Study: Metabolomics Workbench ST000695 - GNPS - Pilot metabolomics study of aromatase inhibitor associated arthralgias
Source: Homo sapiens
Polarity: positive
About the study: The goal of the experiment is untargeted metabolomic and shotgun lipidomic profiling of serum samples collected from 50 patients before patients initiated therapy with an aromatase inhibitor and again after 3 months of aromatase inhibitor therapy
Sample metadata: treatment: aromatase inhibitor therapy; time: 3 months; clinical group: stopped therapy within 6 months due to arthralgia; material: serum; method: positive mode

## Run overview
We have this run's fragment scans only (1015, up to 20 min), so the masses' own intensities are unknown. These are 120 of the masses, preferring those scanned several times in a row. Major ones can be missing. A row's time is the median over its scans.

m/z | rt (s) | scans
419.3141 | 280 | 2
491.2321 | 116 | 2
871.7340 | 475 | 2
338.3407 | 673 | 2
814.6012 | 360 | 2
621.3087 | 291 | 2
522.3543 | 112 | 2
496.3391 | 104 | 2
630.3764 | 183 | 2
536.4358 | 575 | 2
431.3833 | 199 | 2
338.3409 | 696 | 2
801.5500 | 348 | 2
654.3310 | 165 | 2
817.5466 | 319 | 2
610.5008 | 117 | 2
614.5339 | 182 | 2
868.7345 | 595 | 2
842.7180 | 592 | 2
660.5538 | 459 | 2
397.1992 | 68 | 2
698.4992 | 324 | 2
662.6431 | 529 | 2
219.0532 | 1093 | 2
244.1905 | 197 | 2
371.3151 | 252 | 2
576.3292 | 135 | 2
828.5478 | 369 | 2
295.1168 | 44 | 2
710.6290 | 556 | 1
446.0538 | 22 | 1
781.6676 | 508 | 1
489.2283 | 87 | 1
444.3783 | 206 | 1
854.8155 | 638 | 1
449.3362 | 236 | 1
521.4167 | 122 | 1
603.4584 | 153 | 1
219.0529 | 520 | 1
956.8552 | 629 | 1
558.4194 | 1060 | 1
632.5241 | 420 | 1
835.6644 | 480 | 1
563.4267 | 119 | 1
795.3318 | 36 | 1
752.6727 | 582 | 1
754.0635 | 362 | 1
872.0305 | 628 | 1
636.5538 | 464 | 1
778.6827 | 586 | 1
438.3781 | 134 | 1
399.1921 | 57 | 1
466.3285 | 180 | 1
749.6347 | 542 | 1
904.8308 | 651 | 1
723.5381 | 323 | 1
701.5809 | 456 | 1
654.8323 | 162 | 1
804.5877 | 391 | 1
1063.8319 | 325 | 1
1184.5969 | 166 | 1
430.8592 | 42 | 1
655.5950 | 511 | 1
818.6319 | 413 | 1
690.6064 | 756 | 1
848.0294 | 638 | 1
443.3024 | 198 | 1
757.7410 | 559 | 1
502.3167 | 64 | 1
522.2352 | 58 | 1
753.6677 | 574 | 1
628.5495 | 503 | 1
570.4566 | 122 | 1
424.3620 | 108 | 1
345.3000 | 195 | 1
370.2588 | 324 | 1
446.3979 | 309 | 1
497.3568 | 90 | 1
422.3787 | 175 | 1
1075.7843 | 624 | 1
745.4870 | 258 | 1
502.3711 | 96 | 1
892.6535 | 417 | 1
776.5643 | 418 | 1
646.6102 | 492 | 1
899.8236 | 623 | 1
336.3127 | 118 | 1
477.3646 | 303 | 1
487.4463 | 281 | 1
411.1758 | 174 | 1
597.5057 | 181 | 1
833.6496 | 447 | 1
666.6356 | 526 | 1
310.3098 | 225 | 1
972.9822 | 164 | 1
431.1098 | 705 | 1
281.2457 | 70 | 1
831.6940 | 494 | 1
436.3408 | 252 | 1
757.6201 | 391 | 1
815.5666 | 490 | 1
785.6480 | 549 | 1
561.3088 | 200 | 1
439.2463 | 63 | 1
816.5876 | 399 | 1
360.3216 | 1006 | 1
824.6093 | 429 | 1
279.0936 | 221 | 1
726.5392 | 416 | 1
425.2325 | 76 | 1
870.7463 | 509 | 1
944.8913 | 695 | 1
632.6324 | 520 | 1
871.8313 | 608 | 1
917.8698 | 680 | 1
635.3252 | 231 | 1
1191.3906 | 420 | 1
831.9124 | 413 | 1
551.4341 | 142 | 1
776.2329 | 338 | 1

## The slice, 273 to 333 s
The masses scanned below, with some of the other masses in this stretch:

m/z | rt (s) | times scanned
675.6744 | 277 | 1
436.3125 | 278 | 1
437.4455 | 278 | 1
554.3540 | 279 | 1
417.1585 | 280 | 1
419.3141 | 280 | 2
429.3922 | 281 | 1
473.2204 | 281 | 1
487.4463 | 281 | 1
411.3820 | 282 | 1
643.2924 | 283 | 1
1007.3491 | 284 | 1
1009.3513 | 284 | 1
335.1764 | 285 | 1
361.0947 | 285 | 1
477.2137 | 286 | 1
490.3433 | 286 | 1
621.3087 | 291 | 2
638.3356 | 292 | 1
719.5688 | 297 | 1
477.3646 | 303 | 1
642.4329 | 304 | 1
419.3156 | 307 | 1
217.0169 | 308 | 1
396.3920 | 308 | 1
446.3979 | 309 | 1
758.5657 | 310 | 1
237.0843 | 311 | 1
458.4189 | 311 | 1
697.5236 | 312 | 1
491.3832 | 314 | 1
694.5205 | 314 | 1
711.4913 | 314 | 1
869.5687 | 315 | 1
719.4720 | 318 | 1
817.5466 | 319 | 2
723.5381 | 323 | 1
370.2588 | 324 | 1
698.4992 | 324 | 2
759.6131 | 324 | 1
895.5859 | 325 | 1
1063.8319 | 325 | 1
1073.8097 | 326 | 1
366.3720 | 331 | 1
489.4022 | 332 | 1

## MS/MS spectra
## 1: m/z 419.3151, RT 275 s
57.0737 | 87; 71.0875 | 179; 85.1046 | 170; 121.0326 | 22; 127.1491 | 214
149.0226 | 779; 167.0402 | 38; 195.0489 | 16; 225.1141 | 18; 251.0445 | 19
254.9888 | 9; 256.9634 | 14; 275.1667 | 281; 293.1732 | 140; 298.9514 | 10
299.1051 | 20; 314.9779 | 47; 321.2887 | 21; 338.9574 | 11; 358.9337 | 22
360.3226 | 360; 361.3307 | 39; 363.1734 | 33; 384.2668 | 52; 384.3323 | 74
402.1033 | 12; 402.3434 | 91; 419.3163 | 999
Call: Composition C26H43O4+; not identified further. This scan alone may not settle the call.

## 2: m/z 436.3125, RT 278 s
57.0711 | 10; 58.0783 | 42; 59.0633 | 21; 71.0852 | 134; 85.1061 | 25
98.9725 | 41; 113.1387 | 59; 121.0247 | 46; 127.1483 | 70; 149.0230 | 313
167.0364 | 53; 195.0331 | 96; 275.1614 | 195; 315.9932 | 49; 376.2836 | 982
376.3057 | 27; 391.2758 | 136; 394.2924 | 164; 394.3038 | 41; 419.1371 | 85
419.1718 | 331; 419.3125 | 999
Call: By mass alone: 127.1483 C9H19+, 71.0852 C5H11+. Formula: undetermined. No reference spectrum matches.

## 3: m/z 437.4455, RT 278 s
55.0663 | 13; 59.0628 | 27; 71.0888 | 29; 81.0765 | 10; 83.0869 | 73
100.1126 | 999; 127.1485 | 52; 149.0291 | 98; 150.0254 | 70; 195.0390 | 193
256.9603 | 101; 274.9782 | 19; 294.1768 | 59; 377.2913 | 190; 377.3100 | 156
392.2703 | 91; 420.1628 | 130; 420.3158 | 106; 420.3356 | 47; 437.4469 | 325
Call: C28H57N2O+; most likely C28H56N2O as [M+H]+. No structure assigned. (p = 0.87).
Peaks: 437.4469: C28H57N2O+ (precursor); 127.1485: C9H19+; 100.1126: C6H14N+

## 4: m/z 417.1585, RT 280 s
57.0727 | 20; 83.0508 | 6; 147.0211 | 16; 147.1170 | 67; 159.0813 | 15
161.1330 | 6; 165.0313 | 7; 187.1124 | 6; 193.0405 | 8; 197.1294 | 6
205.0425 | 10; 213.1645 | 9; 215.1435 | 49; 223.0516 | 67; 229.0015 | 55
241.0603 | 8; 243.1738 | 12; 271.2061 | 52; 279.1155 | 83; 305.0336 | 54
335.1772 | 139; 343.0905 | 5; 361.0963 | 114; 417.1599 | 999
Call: [M+H]+ of C19H30O6P2; best candidate, uncertain: CC(C)(C)c1ccc(OP2OCC3(COP(O)OC3)CO2)c(C(C)(C)C)c1. (p = 0.53).
Ranked candidates for C19H30O6P2 [M+H]+: CC(C)(C)c1ccc(OP2OCC3(COP(O)OC3)CO2)c(C(C)(C)C)c1: 53%; none of these: 47%
Peaks: 417.1599: C19H31O6P2+ (precursor); 361.0963: C15H23O6P2+ (C4H8 lost); 335.1772: C19H28O3P+ (H3O3P lost); 305.0336: C11H15O6P2+; 279.1155: C15H20O3P+; 243.1738: C17H23O+; 229.0015: C5H11O6P2+; 223.0516: C11H12O3P+; 215.1435: C15H19O+; 213.1645: C16H21+; 197.1294: C8H22O3P+; 187.1124: C13H15O+; 161.1330: C12H17+; 159.0813: C11H11O+; 147.1170: C11H15+; 147.0211: C5H8O3P+

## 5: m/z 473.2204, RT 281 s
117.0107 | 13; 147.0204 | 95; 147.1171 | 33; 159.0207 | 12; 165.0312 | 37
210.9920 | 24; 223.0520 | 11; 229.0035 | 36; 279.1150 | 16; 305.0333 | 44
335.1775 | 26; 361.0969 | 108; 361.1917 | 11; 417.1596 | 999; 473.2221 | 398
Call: Neutral losses: C4H8 to 417.1596. Tentative formulas, best first: C23H39O6P2+, score 0.25. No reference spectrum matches.

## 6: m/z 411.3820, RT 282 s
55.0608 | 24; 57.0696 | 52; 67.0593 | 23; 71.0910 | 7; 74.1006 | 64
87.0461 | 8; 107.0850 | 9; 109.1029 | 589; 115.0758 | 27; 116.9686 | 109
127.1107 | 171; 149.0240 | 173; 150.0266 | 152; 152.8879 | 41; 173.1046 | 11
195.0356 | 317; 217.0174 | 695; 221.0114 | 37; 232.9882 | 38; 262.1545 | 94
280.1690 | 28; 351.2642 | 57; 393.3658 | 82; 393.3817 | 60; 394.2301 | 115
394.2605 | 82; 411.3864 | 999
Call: Composition C26H51O3+; not identified further. This scan alone may not settle the call.

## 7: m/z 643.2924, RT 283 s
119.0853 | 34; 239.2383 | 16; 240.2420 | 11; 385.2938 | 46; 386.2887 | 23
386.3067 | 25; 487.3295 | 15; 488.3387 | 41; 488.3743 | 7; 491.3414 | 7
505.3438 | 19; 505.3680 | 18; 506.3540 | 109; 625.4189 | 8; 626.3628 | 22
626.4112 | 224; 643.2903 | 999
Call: Best ion formula, uncertain: C33H50NaO7P2+. Another ion of the same compound would help confirm this.

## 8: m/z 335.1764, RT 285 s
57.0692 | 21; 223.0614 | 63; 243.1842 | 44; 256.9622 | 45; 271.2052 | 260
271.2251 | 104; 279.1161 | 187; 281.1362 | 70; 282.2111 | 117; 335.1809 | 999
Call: Neutral losses: C4H8 to 279.1161. By mass alone: 57.0692 C4H9+. Formula: undetermined. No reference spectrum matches.

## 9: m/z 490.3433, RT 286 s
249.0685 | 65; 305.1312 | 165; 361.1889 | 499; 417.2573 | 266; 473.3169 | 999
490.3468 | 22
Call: Best ion formula, uncertain: C29H49NO3P+. (p = 0.78). Likely class: Benzene and substituted derivatives.
Peaks: 490.3468: C29H49NO3P+ (precursor); 473.3169: C29H46O3P+ (NH3 lost); 417.2573: C25H38O3P+ (C4H11N lost); 305.1312: C17H22O3P+

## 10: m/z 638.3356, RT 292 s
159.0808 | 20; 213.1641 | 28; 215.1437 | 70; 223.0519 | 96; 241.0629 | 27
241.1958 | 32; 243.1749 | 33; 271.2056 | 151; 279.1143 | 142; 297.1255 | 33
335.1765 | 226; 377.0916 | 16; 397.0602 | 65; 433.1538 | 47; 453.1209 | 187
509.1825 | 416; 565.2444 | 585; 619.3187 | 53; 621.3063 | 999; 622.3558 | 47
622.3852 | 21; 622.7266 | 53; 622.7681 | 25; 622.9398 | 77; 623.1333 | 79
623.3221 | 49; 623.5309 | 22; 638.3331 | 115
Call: Best ion formula, uncertain: C33H54NO7P2+.

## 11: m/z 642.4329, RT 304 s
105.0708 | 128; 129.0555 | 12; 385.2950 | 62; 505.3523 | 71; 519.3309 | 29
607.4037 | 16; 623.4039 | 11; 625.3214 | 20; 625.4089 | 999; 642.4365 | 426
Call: Best ion formula, uncertain: C38H60NO7+. (p = 0.51).
Ranked candidates for C38H56O7 [M+NH4]+: CCCCCCCCCCCCCCCC(=O)OCC(O)C1OC(c2ccc(C)cc2)OC2COC(c3ccc(C)cc3)OC21 (in silico): 10%; none of these: 90%
Peaks: 642.4365: C38H60NO7+ (precursor); 625.4089: C38H57O7+ (NH3 lost); 505.3523: C30H49O6+; 385.2950: C22H41O5+; 105.0708: C8H9+

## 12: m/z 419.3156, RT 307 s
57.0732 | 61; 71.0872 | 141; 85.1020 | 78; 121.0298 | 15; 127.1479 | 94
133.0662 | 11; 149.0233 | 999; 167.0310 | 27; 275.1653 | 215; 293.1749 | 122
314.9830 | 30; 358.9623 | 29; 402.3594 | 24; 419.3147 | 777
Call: Likely Diisononyl phthalate, CC(C)CCCCCCOC(=O)c1ccccc1C(=O)OCCCCCCC(C)C or a close isomer (C26H42O4, [M+H]+). (p = 0.76).
Peaks: 419.3147: C26H43O4+ (precursor); 293.1749: C17H25O4+; 275.1653: C17H23O3+; 149.0233: C8H5O3+; 127.1479: C9H19+; 85.1020: C6H13+

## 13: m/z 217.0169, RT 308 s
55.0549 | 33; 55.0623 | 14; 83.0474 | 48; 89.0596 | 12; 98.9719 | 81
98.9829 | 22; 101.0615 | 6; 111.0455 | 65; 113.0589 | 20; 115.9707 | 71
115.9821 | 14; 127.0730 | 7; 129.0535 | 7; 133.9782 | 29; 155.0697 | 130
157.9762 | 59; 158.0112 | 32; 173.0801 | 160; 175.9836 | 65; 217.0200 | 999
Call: By mass alone: 55.0549 C4H7+. Formula: undetermined. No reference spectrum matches.

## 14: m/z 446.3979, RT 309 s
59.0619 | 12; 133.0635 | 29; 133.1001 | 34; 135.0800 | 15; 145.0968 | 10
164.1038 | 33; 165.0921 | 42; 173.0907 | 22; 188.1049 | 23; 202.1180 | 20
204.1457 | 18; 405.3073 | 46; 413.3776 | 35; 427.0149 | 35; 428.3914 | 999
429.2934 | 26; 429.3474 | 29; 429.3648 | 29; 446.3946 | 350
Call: Best ion formula, uncertain: C29H52NO2+. This scan alone may not settle the call. (p = 0.72).
Peaks: 446.3946: C29H52NO2+ (precursor); 428.3914: C29H50NO+ (H2O lost); 165.0921: C10H13O2+

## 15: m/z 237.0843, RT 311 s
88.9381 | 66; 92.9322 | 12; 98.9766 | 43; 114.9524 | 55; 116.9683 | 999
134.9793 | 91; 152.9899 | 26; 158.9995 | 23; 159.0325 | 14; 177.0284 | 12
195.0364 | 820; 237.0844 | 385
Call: Likely calcium adduct ion: CaC8H21O3S+. (p = 0.93)

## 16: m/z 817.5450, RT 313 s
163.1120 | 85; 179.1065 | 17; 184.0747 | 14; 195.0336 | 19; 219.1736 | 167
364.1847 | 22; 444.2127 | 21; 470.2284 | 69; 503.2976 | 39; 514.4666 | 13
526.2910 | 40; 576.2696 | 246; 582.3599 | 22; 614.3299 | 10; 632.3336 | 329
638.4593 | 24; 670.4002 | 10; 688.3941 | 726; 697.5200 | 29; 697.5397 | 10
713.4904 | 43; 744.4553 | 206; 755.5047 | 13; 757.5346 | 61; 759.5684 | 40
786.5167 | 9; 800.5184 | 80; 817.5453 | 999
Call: Best ion formula, uncertain: C48H73N4O7+. This scan alone may not settle the call. (p = 0.63).
Peaks: 817.5453: C48H73N4O7+ (precursor); 800.5184: C48H70N3O7+ (NH3 lost); 744.4553: C44H62N3O7+ (C4H11N lost); 688.3941: C40H54N3O7+; 632.3336: C36H46N3O7+; 576.2696: C32H38N3O7+; 526.2910: C29H40N3O6+; 503.2976: C29H43O7+; 470.2284: C25H32N3O6+; 163.1120: C11H15O+

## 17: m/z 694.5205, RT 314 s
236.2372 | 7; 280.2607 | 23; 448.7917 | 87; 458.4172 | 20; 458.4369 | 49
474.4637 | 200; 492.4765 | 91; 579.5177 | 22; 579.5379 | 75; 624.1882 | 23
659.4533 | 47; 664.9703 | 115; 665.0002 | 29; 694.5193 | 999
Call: Tentatively the lipid HexCer 32:1;O2 (C38H73NO8, [M+Na]+). (p = 0.64).
Peaks: 694.5193: C38H73NNaO8+ (precursor); 579.5379: C37H71O4+; 474.4637: C30H61NNaO+; 280.2607: C16H35NNaO+

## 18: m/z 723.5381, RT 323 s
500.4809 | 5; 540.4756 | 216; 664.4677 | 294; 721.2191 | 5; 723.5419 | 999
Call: Tentatively the lipid SM 34:2;O2 (C39H77N2O6P, [M+Na]+). (p = 0.56).
Peaks: 723.5419: C39H77N2NaO6P+ (precursor); 664.4677: C36H68NNaO6P+ (C3H9N lost)

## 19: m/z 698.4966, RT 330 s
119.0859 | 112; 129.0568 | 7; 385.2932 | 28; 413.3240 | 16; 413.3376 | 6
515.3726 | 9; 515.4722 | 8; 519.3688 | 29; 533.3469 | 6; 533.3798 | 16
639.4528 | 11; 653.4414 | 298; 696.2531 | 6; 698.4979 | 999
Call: Neutral losses: C2H7N to 653.4414. By mass alone: 119.0859 C9H11+. Formula: undetermined. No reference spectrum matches.

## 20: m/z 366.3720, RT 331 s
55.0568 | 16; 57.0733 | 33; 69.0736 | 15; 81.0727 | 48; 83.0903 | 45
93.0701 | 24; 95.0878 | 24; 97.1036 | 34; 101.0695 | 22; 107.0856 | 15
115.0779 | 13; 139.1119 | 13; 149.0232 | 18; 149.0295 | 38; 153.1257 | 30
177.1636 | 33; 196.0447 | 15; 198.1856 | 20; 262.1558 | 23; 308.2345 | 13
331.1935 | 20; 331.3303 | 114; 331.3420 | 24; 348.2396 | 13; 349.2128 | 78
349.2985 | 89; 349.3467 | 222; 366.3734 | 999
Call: Best ion formula, uncertain: C24H48NO+.

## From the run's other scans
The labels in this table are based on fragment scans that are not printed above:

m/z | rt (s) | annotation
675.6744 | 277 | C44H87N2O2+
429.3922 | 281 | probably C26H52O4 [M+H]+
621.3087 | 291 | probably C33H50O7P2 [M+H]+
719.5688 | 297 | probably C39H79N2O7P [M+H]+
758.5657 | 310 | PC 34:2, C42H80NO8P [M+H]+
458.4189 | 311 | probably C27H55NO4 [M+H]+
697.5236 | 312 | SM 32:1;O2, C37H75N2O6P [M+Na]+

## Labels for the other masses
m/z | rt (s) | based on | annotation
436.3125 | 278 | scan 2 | unassigned
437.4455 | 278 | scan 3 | probably C28H56N2O [M+H]+
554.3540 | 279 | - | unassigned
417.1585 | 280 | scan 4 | tentatively CC(C)(C)c1ccc(OP2OCC3(COP(O)OC3)CO2)c(C(C)(C)C)c1, C19H30O6P2 [M+H]+, usually a lab contaminant
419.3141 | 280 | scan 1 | probably C26H43O4+
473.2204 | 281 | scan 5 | unassigned
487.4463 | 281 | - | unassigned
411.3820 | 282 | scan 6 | probably C26H51O3+
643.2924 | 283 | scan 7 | tentatively C33H50NaO7P2+
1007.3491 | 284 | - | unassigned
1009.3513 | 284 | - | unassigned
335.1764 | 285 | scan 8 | unassigned
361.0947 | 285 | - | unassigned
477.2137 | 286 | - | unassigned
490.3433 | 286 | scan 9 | tentatively C29H49NO3P+
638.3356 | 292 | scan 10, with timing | probably [M+NH4]+ of the molecule that gives 621.3087 (C33H50O7P2)
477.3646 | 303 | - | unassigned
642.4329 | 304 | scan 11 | tentatively C38H60NO7+
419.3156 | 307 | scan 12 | likely Diisononyl phthalate or an isomer, C26H42O4 [M+H]+, usually a lab contaminant
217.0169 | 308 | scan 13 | unassigned
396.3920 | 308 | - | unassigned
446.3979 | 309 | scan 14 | tentatively C29H52NO2+
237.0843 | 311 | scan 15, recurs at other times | probably a calcium adduct ion (perhaps background, or a peak's tail)
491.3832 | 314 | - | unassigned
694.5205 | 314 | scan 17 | tentatively HexCer 32:1;O2, C38H73NO8 [M+Na]+
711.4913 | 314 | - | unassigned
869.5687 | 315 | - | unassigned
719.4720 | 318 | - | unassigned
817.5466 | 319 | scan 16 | tentatively C48H73N4O7+
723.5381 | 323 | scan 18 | tentatively SM 34:2;O2, C39H77N2O6P [M+Na]+
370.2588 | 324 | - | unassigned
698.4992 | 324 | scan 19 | unassigned
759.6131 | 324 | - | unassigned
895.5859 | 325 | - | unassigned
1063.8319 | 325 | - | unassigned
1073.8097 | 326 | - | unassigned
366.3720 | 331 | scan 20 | tentatively C24H48NO+
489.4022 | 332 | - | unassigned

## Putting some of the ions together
- At 291 s, 2 masses probably come from one molecule, C33H50O7P2: 621.3087 [M+H]+ and 638.3356 [M+NH4]+.